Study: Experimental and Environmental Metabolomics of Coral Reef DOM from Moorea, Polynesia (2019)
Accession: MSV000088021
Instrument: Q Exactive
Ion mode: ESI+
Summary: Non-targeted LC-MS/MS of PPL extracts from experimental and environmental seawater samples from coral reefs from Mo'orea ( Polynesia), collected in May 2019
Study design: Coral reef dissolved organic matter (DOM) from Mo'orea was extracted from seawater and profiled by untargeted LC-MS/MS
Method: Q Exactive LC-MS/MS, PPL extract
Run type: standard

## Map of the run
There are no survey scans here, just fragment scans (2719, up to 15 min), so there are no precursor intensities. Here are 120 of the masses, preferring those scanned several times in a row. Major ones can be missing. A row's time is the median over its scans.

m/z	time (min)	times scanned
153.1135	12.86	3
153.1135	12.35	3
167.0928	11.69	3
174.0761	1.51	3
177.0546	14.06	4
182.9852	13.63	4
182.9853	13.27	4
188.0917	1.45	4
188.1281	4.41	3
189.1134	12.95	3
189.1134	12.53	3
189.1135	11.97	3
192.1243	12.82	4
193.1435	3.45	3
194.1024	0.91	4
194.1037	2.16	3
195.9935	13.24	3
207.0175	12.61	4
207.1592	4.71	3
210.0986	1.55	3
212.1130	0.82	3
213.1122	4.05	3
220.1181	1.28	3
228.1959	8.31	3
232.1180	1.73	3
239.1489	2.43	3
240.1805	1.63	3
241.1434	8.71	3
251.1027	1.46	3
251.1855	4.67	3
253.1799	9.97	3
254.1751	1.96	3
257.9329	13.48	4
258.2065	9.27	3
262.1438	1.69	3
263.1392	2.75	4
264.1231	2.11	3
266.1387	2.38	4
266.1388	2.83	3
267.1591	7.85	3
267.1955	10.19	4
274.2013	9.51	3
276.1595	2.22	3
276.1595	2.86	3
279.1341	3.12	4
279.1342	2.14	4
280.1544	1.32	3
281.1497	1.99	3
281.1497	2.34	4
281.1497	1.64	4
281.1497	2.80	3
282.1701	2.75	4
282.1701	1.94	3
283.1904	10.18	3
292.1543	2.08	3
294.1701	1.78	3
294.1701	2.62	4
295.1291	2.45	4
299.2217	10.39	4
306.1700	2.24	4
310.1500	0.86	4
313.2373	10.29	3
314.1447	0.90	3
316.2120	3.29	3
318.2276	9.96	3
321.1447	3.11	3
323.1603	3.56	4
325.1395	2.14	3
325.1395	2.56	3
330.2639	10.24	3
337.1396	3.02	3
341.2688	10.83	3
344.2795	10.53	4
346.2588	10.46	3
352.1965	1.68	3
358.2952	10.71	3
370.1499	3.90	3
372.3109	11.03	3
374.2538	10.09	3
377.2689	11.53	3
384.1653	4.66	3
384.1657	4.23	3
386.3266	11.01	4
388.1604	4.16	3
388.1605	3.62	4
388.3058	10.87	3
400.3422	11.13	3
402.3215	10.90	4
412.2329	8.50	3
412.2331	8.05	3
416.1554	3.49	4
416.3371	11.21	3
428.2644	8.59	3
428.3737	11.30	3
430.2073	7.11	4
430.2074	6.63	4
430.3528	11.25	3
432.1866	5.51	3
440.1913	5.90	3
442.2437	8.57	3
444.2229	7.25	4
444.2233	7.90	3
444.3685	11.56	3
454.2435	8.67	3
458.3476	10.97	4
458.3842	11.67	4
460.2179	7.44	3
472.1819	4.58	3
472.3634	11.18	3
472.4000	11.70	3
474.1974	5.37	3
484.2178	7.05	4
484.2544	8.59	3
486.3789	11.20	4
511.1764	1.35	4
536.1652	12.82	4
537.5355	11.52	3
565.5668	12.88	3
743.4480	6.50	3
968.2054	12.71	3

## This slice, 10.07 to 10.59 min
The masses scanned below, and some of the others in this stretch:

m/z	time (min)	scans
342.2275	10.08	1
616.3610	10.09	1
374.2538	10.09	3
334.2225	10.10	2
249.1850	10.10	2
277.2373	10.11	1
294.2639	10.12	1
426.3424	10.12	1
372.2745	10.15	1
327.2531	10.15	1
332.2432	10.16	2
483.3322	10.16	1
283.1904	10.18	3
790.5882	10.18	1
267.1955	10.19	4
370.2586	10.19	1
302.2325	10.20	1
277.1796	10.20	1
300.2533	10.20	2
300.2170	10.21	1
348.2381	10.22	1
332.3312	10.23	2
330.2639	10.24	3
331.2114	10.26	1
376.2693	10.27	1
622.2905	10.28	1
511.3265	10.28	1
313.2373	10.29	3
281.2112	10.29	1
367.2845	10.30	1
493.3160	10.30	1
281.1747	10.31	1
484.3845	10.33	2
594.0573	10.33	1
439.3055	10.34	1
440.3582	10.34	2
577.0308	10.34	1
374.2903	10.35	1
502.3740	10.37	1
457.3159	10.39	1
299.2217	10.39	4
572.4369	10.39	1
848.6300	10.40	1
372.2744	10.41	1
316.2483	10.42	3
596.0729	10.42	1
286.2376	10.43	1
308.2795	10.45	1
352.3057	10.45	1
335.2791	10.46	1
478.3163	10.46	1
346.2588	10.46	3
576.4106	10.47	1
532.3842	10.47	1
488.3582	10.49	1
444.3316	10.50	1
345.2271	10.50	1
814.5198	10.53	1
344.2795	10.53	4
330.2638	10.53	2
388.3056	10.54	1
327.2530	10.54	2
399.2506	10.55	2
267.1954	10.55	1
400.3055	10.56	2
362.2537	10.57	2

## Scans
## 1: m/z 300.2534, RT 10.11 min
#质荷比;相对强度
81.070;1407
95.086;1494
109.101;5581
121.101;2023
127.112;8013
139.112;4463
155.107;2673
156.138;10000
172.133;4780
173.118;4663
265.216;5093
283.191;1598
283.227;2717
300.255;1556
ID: Composition C17H34NO3+; not identified further. (p = 0.99).
Annotated peaks: m/z 81.070 C6H9+; m/z 95.086 C7H11+; m/z 109.101 C8H13+; m/z 121.101 C9H13+; m/z 127.112 C8H15O+; m/z 139.112 C9H15O+; m/z 155.107 C9H15O2+; m/z 156.138 C9H18NO+; m/z 172.133 C9H18NO2+; m/z 173.118 C9H17O3+; m/z 265.216 C17H29O2+ loss of H2O + NH3; m/z 283.227 C17H31O3+ loss of NH3; m/z 300.255 C17H34NO3+ precursor

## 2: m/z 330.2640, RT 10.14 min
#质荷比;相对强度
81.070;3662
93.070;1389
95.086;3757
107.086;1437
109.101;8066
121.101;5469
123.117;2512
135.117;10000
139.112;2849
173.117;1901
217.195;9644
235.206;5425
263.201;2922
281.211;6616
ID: Composition C18H36NO4+; not identified further. (p = 1.00).
Annotated peaks: m/z 81.070 C6H9+; m/z 93.070 C7H9+; m/z 95.086 C7H11+; m/z 107.086 C8H11+; m/z 109.101 C8H13+; m/z 121.101 C9H13+; m/z 123.117 C9H15+; m/z 135.117 C10H15+; m/z 139.112 C9H15O+; m/z 173.117 C9H17O3+; m/z 217.195 C16H25+; m/z 235.206 C16H27O+; m/z 263.201 C17H27O2+; m/z 281.211 C17H29O3+

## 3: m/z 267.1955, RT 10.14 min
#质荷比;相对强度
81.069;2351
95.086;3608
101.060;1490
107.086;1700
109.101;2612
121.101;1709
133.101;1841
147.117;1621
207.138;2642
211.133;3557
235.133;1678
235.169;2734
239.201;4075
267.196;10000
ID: Composition C16H27O3+; not identified further. (p = 1.00).
Annotated peaks: m/z 81.069 C6H9+; m/z 95.086 C7H11+; m/z 101.060 C5H9O2+; m/z 107.086 C8H11+; m/z 109.101 C8H13+; m/z 121.101 C9H13+; m/z 133.101 C10H13+; m/z 147.117 C11H15+; m/z 207.138 C13H19O2+ loss of C3H8O; m/z 211.133 C12H19O3+ loss of C4H8; m/z 235.169 C15H23O2+ loss of CH4O; m/z 239.201 C15H27O2+ loss of CO; m/z 267.196 C16H27O3+ precursor

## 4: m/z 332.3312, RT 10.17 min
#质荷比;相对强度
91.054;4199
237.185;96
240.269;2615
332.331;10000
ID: [M]+ of C23H42N; a weak lead is Benzyl-dimethyl-tetradecylammonium, CCCCCCCCCCCCCC[N+](C)(C)Cc1ccccc1 or something close to it. (p = 0.62). Class: Benzene and substituted derivatives.
Annotated peaks: m/z 91.054 C7H7+; m/z 240.269 C16H34N+ loss of C7H8; m/z 332.331 C23H42N+ precursor

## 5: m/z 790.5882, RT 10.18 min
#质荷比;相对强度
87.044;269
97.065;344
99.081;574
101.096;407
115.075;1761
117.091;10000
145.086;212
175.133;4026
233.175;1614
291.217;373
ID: Likely CC(O)COC(C)COC(C)COC(C)COC(C)COC(C)COC(C)COC(C)COC(C)COC(C)COC(C)COC(C)COC(C)CO (C39H80O14, [M+NH4]+). (p = 0.76). Class: Organooxygen compounds.
Candidates for C39H80O14 [M+NH4]+, with the chance of each: CC(O)COC(C)COC(C)COC(C)COC(C)COC(C)COC(C)COC(C)COC(C)COC(C)COC(C)COC(C)COC(C)CO: 0.76; none of these: 0.24
Annotated peaks: m/z 99.081 C6H11O+; m/z 101.096 C6H13O+; m/z 115.075 C6H11O2+; m/z 117.091 C6H13O2+; m/z 175.133 C9H19O3+; m/z 233.175 C12H25O4+

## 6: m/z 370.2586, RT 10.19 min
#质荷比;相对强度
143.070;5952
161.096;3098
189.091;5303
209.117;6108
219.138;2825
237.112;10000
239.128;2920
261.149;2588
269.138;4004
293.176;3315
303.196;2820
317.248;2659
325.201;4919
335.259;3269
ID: Tentative composition C20H36NO5+. (p = 0.89).
Annotated peaks: m/z 143.070 C7H11O3+; m/z 161.096 C11H13O+; m/z 189.091 C12H13O2+; m/z 209.117 C12H17O3+; m/z 239.128 C13H19O4+; m/z 269.138 C14H21O5+; m/z 293.176 C17H25O4+; m/z 303.196 C19H27O3+; m/z 325.201 C18H29O5+ loss of C2H7N

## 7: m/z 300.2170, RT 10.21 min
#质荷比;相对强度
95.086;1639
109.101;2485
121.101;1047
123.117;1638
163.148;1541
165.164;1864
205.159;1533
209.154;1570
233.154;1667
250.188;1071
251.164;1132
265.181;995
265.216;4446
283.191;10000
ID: Likely formula C16H26O4 ([M+NH4]+, ion C16H30NO4+). (p = 0.98).
Annotated peaks: m/z 95.086 C7H11+; m/z 109.101 C8H13+; m/z 121.101 C9H13+; m/z 123.117 C9H15+; m/z 163.148 C12H19+; m/z 165.164 C12H21+; m/z 205.159 C14H21O+; m/z 209.154 C13H21O2+ loss of C3H9NO2; m/z 233.154 C15H21O2+; m/z 251.164 C15H23O3+; m/z 265.181 C16H25O3+ loss of H2O + NH3; m/z 283.191 C16H27O4+ loss of NH3

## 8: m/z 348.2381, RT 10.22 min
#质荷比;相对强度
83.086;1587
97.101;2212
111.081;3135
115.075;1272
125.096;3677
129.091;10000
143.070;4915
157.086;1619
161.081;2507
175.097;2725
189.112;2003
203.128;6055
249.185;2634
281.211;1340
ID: Composition C17H34NO6+; not identified further. (p = 1.00).
Annotated peaks: m/z 83.086 C6H11+; m/z 97.101 C7H13+; m/z 111.081 C7H11O+; m/z 115.075 C6H11O2+; m/z 125.096 C8H13O+; m/z 129.091 C7H13O2+; m/z 143.070 C7H11O3+; m/z 157.086 C8H13O3+; m/z 161.081 C7H13O4+; m/z 175.097 C8H15O4+; m/z 189.112 C9H17O4+; m/z 203.128 C10H19O4+; m/z 249.185 C16H25O2+

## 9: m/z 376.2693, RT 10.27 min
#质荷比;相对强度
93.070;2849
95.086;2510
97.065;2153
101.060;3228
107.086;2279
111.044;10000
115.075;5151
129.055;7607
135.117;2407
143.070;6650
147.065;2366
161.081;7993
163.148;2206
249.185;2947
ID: Likely formula C19H34O6 ([M+NH4]+, ion C19H38NO6+). (p = 0.97). Class: Fatty Acyls.
Annotated peaks: m/z 93.070 C7H9+; m/z 95.086 C7H11+; m/z 97.065 C6H9O+; m/z 101.060 C5H9O2+; m/z 107.086 C8H11+; m/z 111.044 C6H7O2+; m/z 115.075 C6H11O2+; m/z 129.055 C6H9O3+; m/z 135.117 C10H15+; m/z 143.070 C7H11O3+; m/z 147.065 C6H11O4+; m/z 161.081 C7H13O4+; m/z 163.148 C12H19+; m/z 249.185 C16H25O2+

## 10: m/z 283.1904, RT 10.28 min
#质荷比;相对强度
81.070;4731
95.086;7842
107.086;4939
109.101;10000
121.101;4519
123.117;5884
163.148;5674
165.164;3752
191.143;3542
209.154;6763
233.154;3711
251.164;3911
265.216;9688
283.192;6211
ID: Elutes with scan 7, and the two masses fit one molecule, C16H26O4, as [M+NH4]+ there and [M+H]+ here. That would make the ion C16H27O4+.
Annotated peaks: m/z 81.070 C6H9+; m/z 95.086 C7H11+; m/z 107.086 C8H11+; m/z 109.101 C8H13+; m/z 121.101 C9H13+; m/z 123.117 C9H15+; m/z 163.148 C12H19+; m/z 165.164 C12H21+; m/z 191.143 C13H19O+ loss of C3H8O3; m/z 209.154 C13H21O2+ loss of C3H6O2; m/z 233.154 C15H21O2+; m/z 251.164 C15H23O3+ loss of CH4O; m/z 283.192 C16H27O4+ precursor

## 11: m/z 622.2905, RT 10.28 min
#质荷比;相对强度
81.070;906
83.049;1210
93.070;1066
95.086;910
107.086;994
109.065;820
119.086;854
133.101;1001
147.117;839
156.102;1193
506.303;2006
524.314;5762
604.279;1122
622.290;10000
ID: Losses from the precursor: H3PO4 to 524.314. Small ions: 156.102 C8H14NO2+, 147.117 C11H15+, 133.101 C10H13+, 119.086 C9H11+, 109.065 C7H9O+, 107.086 C8H11+, 95.086 C7H11+, 93.070 C7H9+, 83.049 C5H7O+, 81.070 C6H9+.

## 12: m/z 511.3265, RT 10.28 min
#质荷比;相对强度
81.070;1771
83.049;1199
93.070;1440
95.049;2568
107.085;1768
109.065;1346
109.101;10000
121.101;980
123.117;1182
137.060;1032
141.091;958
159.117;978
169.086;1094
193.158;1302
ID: Composition C28H47O8+; not identified further. (p = 0.99).
Annotated peaks: m/z 81.070 C6H9+; m/z 83.049 C5H7O+; m/z 93.070 C7H9+; m/z 95.049 C6H7O+; m/z 107.085 C8H11+; m/z 109.065 C7H9O+; m/z 109.101 C8H13+; m/z 121.101 C9H13+; m/z 123.117 C9H15+; m/z 137.060 C8H9O2+; m/z 141.091 C8H13O2+; m/z 159.117 C12H15+; m/z 169.086 C9H13O3+; m/z 193.158 C13H21O+

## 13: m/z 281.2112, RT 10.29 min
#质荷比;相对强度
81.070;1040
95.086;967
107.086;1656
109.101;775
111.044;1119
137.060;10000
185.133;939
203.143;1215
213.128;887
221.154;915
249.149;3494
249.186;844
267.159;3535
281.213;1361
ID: Composition C17H29O3+; not identified further. (p = 0.99).
Annotated peaks: m/z 81.070 C6H9+; m/z 95.086 C7H11+; m/z 107.086 C8H11+; m/z 109.101 C8H13+; m/z 111.044 C6H7O2+; m/z 137.060 C8H9O2+; m/z 185.133 C14H17+; m/z 203.143 C14H19O+; m/z 221.154 C14H21O2+ loss of C3H8O; m/z 249.186 C16H25O2+ loss of CH4O; m/z 281.213 C17H29O3+ precursor

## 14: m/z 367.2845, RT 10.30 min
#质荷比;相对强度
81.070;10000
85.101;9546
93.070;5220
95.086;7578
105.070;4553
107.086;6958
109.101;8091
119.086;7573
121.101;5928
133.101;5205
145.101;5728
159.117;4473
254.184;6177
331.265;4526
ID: Likely formula C22H38O4 ([M+H]+, ion C22H39O4+). (p = 0.71).
Annotated peaks: m/z 81.070 C6H9+; m/z 85.101 C6H13+; m/z 93.070 C7H9+; m/z 95.086 C7H11+; m/z 105.070 C8H9+; m/z 107.086 C8H11+; m/z 109.101 C8H13+; m/z 119.086 C9H11+; m/z 121.101 C9H13+; m/z 133.101 C10H13+; m/z 145.101 C11H13+; m/z 159.117 C12H15+

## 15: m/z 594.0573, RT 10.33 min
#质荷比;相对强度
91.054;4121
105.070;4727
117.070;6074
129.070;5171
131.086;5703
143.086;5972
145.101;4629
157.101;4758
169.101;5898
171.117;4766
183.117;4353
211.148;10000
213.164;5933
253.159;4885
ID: Small ions: 171.117 C13H15+, 169.101 C13H13+, 157.101 C12H13+, 145.101 C11H13+, 143.086 C11H11+, 131.086 C10H11+, 129.070 C10H9+, 117.070 C9H9+, 105.070 C8H9+, 91.054 C7H7+. Commonly read as 91.054 (benzyl or tropylium), though other structures fit.

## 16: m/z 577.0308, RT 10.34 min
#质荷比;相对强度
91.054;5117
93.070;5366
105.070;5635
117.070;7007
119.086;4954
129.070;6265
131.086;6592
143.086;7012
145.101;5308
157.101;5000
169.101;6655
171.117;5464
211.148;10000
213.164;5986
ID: Small ions: 171.117 C13H15+, 169.101 C13H13+, 157.101 C12H13+, 145.101 C11H13+, 143.086 C11H11+, 131.086 C10H11+, 129.070 C10H9+, 119.086 C9H11+, 117.070 C9H9+, 105.070 C8H9+, 93.070 C7H9+, 91.054 C7H7+. Commonly read as 91.054 (benzyl or tropylium), though other structures fit.

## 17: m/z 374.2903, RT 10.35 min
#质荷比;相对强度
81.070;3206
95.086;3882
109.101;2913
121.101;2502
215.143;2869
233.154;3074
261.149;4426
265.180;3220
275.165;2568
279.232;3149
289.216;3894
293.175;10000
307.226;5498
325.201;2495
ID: Likely formula C20H36O5 ([M+NH4]+, ion C20H40NO5+). (p = 0.97).
Annotated peaks: m/z 81.070 C6H9+; m/z 95.086 C7H11+; m/z 109.101 C8H13+; m/z 121.101 C9H13+; m/z 279.232 C18H31O2+; m/z 289.216 C19H29O2+

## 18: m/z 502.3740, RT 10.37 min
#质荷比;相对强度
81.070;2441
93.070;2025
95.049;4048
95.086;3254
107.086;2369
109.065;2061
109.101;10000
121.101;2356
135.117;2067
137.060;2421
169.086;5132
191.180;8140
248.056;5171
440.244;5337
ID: Tentative composition C27H52NO7+. (p = 0.69).
Annotated peaks: m/z 81.070 C6H9+; m/z 93.070 C7H9+; m/z 95.049 C6H7O+; m/z 95.086 C7H11+; m/z 107.086 C8H11+; m/z 109.065 C7H9O+; m/z 109.101 C8H13+; m/z 121.101 C9H13+; m/z 135.117 C10H15+; m/z 137.060 C8H9O2+; m/z 169.086 C9H13O3+; m/z 191.180 C14H23+

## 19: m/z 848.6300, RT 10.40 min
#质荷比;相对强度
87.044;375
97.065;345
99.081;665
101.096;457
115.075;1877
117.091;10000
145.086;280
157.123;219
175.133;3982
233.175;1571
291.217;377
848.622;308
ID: Likely CC(O)COC(C)COC(C)COC(C)COC(C)COC(C)COC(C)COC(C)COC(C)COC(C)COC(C)COC(C)COC(C)COC(C)CO (C42H86O15, [M+NH4]+). (p = 0.78). Class: Organooxygen compounds.
Candidates for C42H86O15 [M+NH4]+, with the chance of each: CC(O)COC(C)COC(C)COC(C)COC(C)COC(C)COC(C)COC(C)COC(C)COC(C)COC(C)COC(C)COC(C)COC(C)CO: 0.78; none of these: 0.22
Annotated peaks: m/z 99.081 C6H11O+; m/z 101.096 C6H13O+; m/z 115.075 C6H11O2+; m/z 117.091 C6H13O2+; m/z 175.133 C9H19O3+; m/z 233.175 C12H25O4+; m/z 848.622 C42H90NO15+ precursor

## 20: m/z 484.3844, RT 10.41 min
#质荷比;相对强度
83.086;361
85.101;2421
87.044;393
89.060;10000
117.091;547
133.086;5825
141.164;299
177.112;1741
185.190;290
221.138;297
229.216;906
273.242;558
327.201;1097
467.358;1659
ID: [M+NH4]+ of C24H50O8; a weak lead is CCCCCCCCCCOCCOCCOCCOCCOCCOCCOCCO or something close to it. (p = 0.66). Class: Organooxygen compounds.
Annotated peaks: m/z 85.101 C6H13+; m/z 89.060 C4H9O2+; m/z 117.091 C6H13O2+; m/z 133.086 C6H13O3+; m/z 177.112 C8H17O4+; m/z 229.216 C14H29O2+; m/z 327.201 C14H31O8+; m/z 467.358 C24H51O8+ loss of NH3

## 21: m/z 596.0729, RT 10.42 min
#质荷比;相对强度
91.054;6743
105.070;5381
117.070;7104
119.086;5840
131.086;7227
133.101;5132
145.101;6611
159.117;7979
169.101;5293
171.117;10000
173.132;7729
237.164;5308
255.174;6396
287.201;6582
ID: Small ions: 173.132 C13H17+, 171.117 C13H15+, 169.101 C13H13+, 159.117 C12H15+, 145.101 C11H13+, 133.101 C10H13+, 131.086 C10H11+, 119.086 C9H11+, 117.070 C9H9+, 105.070 C8H9+, 91.054 C7H7+. Commonly read as 91.054 (benzyl or tropylium), though other structures fit.

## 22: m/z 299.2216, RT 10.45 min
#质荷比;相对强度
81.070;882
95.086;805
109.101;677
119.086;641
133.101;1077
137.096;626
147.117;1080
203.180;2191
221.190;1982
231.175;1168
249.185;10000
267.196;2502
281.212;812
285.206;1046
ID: A weak lead: FA 16:2;O2 methyl ester, C17H30O4, [M+H]+. (p = 0.55).
Annotated peaks: m/z 81.070 C6H9+; m/z 95.086 C7H11+; m/z 109.101 C8H13+; m/z 119.086 C9H11+; m/z 133.101 C10H13+; m/z 137.096 C9H13O+; m/z 147.117 C11H15+; m/z 203.180 C15H23+; m/z 221.190 C15H25O+ loss of C2H6O3; m/z 231.175 C16H23O+; m/z 249.185 C16H25O2+; m/z 267.196 C16H27O3+ loss of CH4O; m/z 285.206 C16H29O4+ loss of CH2

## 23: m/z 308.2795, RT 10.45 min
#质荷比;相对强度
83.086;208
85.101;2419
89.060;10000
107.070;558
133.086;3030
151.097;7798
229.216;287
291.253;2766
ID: [M+NH4]+ of C16H34O4; a weak lead is 2-[2-(2-decoxyethoxy)ethoxy]ethanol, CCCCCCCCCCOCCOCCOCCO or something close to it. (p = 0.56). Class: Organooxygen compounds.
Annotated peaks: m/z 85.101 C6H13+; m/z 107.070 C4H11O3+; m/z 151.097 C6H15O4+; m/z 291.253 C16H35O4+ loss of NH3

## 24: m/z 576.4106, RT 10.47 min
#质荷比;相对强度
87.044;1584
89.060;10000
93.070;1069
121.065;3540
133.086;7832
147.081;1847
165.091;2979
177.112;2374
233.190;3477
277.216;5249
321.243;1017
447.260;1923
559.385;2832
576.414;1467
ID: [M+NH4]+ of C30H54O9; a weak lead is CCCCCCCCc1ccc(OCCOCCOCCOCCOCCOCCOCCOCCO)cc1 or something close to it. (p = 0.52). Class: Benzene and substituted derivatives.
Annotated peaks: m/z 87.044 C4H7O2+; m/z 89.060 C4H9O2+; m/z 93.070 C7H9+; m/z 121.065 C8H9O+; m/z 133.086 C6H13O3+; m/z 147.081 C10H11O+; m/z 165.091 C10H13O2+; m/z 177.112 C8H17O4+; m/z 233.190 C16H25O+; m/z 277.216 C18H29O2+; m/z 447.260 C22H39O9+; m/z 559.385 C30H55O9+ loss of NH3; m/z 576.414 C30H58NO9+ precursor

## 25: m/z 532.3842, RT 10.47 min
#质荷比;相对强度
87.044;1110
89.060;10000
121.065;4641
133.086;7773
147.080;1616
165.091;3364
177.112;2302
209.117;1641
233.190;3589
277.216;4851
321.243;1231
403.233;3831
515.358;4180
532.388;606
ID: Likely CC(C)(C)CC(C)(C)c1ccc(OCCOCCOCCOCCOCCOCCOCCO)cc1 (C28H50O8, [M+NH4]+). (p = 0.74).
Candidates for C28H50O8 [M+NH4]+, with the chance of each: CC(C)(C)CC(C)(C)c1ccc(OCCOCCOCCOCCOCCOCCOCCO)cc1: 0.74; none of these: 0.26
Annotated peaks: m/z 87.044 C4H7O2+; m/z 121.065 C8H9O+; m/z 147.080 C10H11O+; m/z 165.091 C10H13O2+; m/z 209.117 C12H17O3+; m/z 233.190 C16H25O+ (piece *CCOc1ccc(C(C)(C)CC(C)(C)C)cc1); m/z 277.216 C18H29O2+ (piece *CCOCCOc1ccc(C(C)(C)CC(C)(C)C)cc1); m/z 403.233 C20H35O8+ (piece *c1ccc(OCCOCCOCCOCCOCCOCCOCCO)cc1); m/z 515.358 C28H51O8+ loss of NH3; m/z 532.388 C28H54NO8+ precursor

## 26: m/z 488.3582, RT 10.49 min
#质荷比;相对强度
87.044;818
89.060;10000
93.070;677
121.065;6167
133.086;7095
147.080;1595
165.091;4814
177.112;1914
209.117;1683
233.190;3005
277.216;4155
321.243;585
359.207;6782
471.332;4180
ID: Likely CC(C)(C)CC(C)(C)c1ccc(OCCOCCOCCOCCOCCOCCO)cc1 (C26H46O7, [M+NH4]+). (p = 0.78).
Candidates for C26H46O7 [M+NH4]+, with the chance of each: CC(C)(C)CC(C)(C)c1ccc(OCCOCCOCCOCCOCCOCCO)cc1: 0.78; none of these: 0.22
Annotated peaks: m/z 87.044 C4H7O2+; m/z 93.070 C7H9+; m/z 121.065 C8H9O+; m/z 147.080 C10H11O+; m/z 165.091 C10H13O2+; m/z 209.117 C12H17O3+; m/z 233.190 C16H25O+ (piece *CCOc1ccc(C(C)(C)CC(C)(C)C)cc1); m/z 359.207 C18H31O7+ (piece *c1ccc(OCCOCCOCCOCCOCCOCCO)cc1); m/z 471.332 C26H47O7+ loss of NH3

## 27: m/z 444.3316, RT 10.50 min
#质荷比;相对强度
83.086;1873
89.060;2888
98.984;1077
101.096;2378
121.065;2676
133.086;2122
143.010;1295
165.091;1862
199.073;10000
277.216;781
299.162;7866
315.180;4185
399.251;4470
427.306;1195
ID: Composition C24H46NO6+; not identified further. Much of the strong signal is not assigned to this ion.

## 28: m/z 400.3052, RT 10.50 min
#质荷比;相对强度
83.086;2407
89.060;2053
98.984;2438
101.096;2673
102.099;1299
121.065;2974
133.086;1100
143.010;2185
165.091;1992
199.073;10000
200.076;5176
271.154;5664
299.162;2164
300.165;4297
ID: Likely formula C22H38O5 ([M+NH4]+, ion C22H42NO5+). Much of the strong signal is not assigned to this ion.

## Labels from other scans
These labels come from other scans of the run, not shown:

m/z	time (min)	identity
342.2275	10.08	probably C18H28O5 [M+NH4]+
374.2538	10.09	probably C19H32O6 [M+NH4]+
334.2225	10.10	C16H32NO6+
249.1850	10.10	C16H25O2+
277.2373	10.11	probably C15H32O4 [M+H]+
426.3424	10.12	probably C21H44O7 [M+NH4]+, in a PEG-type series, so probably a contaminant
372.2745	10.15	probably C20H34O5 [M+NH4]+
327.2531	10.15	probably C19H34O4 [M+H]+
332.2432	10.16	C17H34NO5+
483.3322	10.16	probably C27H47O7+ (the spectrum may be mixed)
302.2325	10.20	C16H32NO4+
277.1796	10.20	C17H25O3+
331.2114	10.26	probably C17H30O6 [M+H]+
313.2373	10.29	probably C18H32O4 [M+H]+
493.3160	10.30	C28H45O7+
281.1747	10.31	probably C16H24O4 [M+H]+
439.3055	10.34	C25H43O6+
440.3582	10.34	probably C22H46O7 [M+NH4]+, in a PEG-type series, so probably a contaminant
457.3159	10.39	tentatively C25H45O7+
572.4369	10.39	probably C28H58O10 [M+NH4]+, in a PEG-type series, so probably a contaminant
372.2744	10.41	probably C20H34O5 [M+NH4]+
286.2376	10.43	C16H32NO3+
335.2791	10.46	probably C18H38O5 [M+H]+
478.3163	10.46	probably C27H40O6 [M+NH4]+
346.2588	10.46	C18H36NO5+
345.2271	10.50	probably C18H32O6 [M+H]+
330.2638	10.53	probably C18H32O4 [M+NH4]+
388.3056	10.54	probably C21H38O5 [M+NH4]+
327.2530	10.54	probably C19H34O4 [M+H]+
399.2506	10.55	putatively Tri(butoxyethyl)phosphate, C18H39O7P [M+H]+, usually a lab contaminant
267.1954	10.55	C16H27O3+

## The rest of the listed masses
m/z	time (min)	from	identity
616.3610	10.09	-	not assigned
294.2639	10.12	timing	probably [M+NH4]+ of the molecule that gives 277.2373 (C15H32O4)
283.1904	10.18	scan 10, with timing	probably [M+H]+ of the molecule that gives 300.2170 (C16H26O4)
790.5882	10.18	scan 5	likely CC(O)COC(C)COC(C)COC(C)COC(C)COC(C)COC(C)COC(C)COC(C)COC(C)COC(C)COC(C)COC(C)CO, C39H80O14 [M+NH4]+, usually a lab contaminant
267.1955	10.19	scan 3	C16H27O3+
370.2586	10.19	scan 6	tentatively C20H36NO5+
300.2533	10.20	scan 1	C17H34NO3+
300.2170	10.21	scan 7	probably C16H26O4 [M+NH4]+
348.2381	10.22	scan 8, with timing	probably [M+NH4]+ of the molecule that gives 331.2114 (C17H30O6)
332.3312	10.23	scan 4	tentatively Benzyl-dimethyl-tetradecylammonium or an isomer, C23H42N [M]+, usually a lab contaminant
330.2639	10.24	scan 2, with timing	probably [M+NH4]+ of the molecule that gives 313.2373 (C18H32O4)
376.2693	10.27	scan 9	probably C19H34O6 [M+NH4]+
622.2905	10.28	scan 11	not assigned
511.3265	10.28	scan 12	C28H47O8+
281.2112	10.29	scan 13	C17H29O3+
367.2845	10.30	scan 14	probably C22H38O4 [M+H]+
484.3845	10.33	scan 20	tentatively CCCCCCCCCCOCCOCCOCCOCCOCCOCCOCCO or an isomer, C24H50O8 [M+NH4]+, usually a lab contaminant
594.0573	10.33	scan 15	not assigned
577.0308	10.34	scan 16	not assigned
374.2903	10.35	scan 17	probably C20H36O5 [M+NH4]+
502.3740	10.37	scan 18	tentatively C27H52NO7+
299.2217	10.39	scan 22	tentatively FA 16:2;O2 methyl ester, C17H30O4 [M+H]+
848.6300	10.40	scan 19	likely CC(O)COC(C)COC(C)COC(C)COC(C)COC(C)COC(C)COC(C)COC(C)COC(C)COC(C)COC(C)COC(C)COC(C)CO, C42H86O15 [M+NH4]+, usually a lab contaminant
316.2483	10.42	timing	probably [M+NH4]+ of the molecule that gives 299.2217 (tentatively FA 16:2;O2 methyl ester)
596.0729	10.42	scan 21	not assigned
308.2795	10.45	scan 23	tentatively 2-[2-(2-decoxyethoxy)ethoxy]ethanol or an isomer, C16H34O4 [M+NH4]+, usually a lab contaminant
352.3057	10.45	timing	probably [M+NH4]+ of the molecule that gives 335.2791 (C18H38O5)
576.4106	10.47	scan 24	tentatively CCCCCCCCc1ccc(OCCOCCOCCOCCOCCOCCOCCOCCO)cc1 or an isomer, C30H54O9 [M+NH4]+, usually a lab contaminant
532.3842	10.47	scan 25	likely CC(C)(C)CC(C)(C)c1ccc(OCCOCCOCCOCCOCCOCCOCCO)cc1, C28H50O8 [M+NH4]+, usually a lab contaminant
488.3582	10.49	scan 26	likely CC(C)(C)CC(C)(C)c1ccc(OCCOCCOCCOCCOCCOCCO)cc1, C26H46O7 [M+NH4]+, usually a lab contaminant
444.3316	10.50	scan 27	probably C24H46NO6+ (the spectrum may be mixed), in a PEG-type series, so probably a contaminant
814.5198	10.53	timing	probably [2M+NH4]+ of the molecule that gives 399.2506 (putatively Tri(butoxyethyl)phosphate), usually a lab contaminant
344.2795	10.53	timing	probably [M+NH4]+ of the molecule that gives 327.2530 (C19H34O4)
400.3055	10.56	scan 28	probably C22H38O5 [M+NH4]+ (the spectrum may be mixed), in a PEG-type series, so probably a contaminant
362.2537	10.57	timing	probably [M+NH4]+ of the molecule that gives 345.2271 (C18H32O6)

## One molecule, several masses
- At 10.11 min, 2 masses probably come from one molecule, C15H32O4: 277.2373 [M+H]+ and 294.2639 [M+NH4]+.
- At 10.21 min, 2 masses probably come from one molecule, C16H26O4: 300.2170 [M+NH4]+ and 283.1904 [M+H]+.
- At 10.26 min, 2 masses probably come from one molecule, C17H30O6: 331.2114 [M+H]+ and 348.2381 [M+NH4]+.
- At 10.29 min, 2 masses probably come from one molecule, C18H32O4: 313.2373 [M+H]+ and 330.2639 [M+NH4]+.
- At 10.39 min, 2 masses probably come from one molecule, tentatively FA 16:2;O2 methyl ester (C17H30O4): 299.2217 [M+H]+ and 316.2483 [M+NH4]+.
- At 10.46 min, 2 masses probably come from one molecule, C18H38O5: 335.2791 [M+H]+ and 352.3057 [M+NH4]+.
- At 10.50 min, 2 masses probably come from one molecule, C18H32O6: 345.2271 [M+H]+ and 362.2537 [M+NH4]+.
- At 10.54 min, 2 masses probably come from one molecule, C19H34O4: 327.2530 [M+H]+ and 344.2795 [M+NH4]+.
- At 10.55 min, 2 masses probably come from one molecule, putatively Tri(butoxyethyl)phosphate (C18H39O7P), usually a lab contaminant: 399.2506 [M+H]+ and 814.5198 [2M+NH4]+.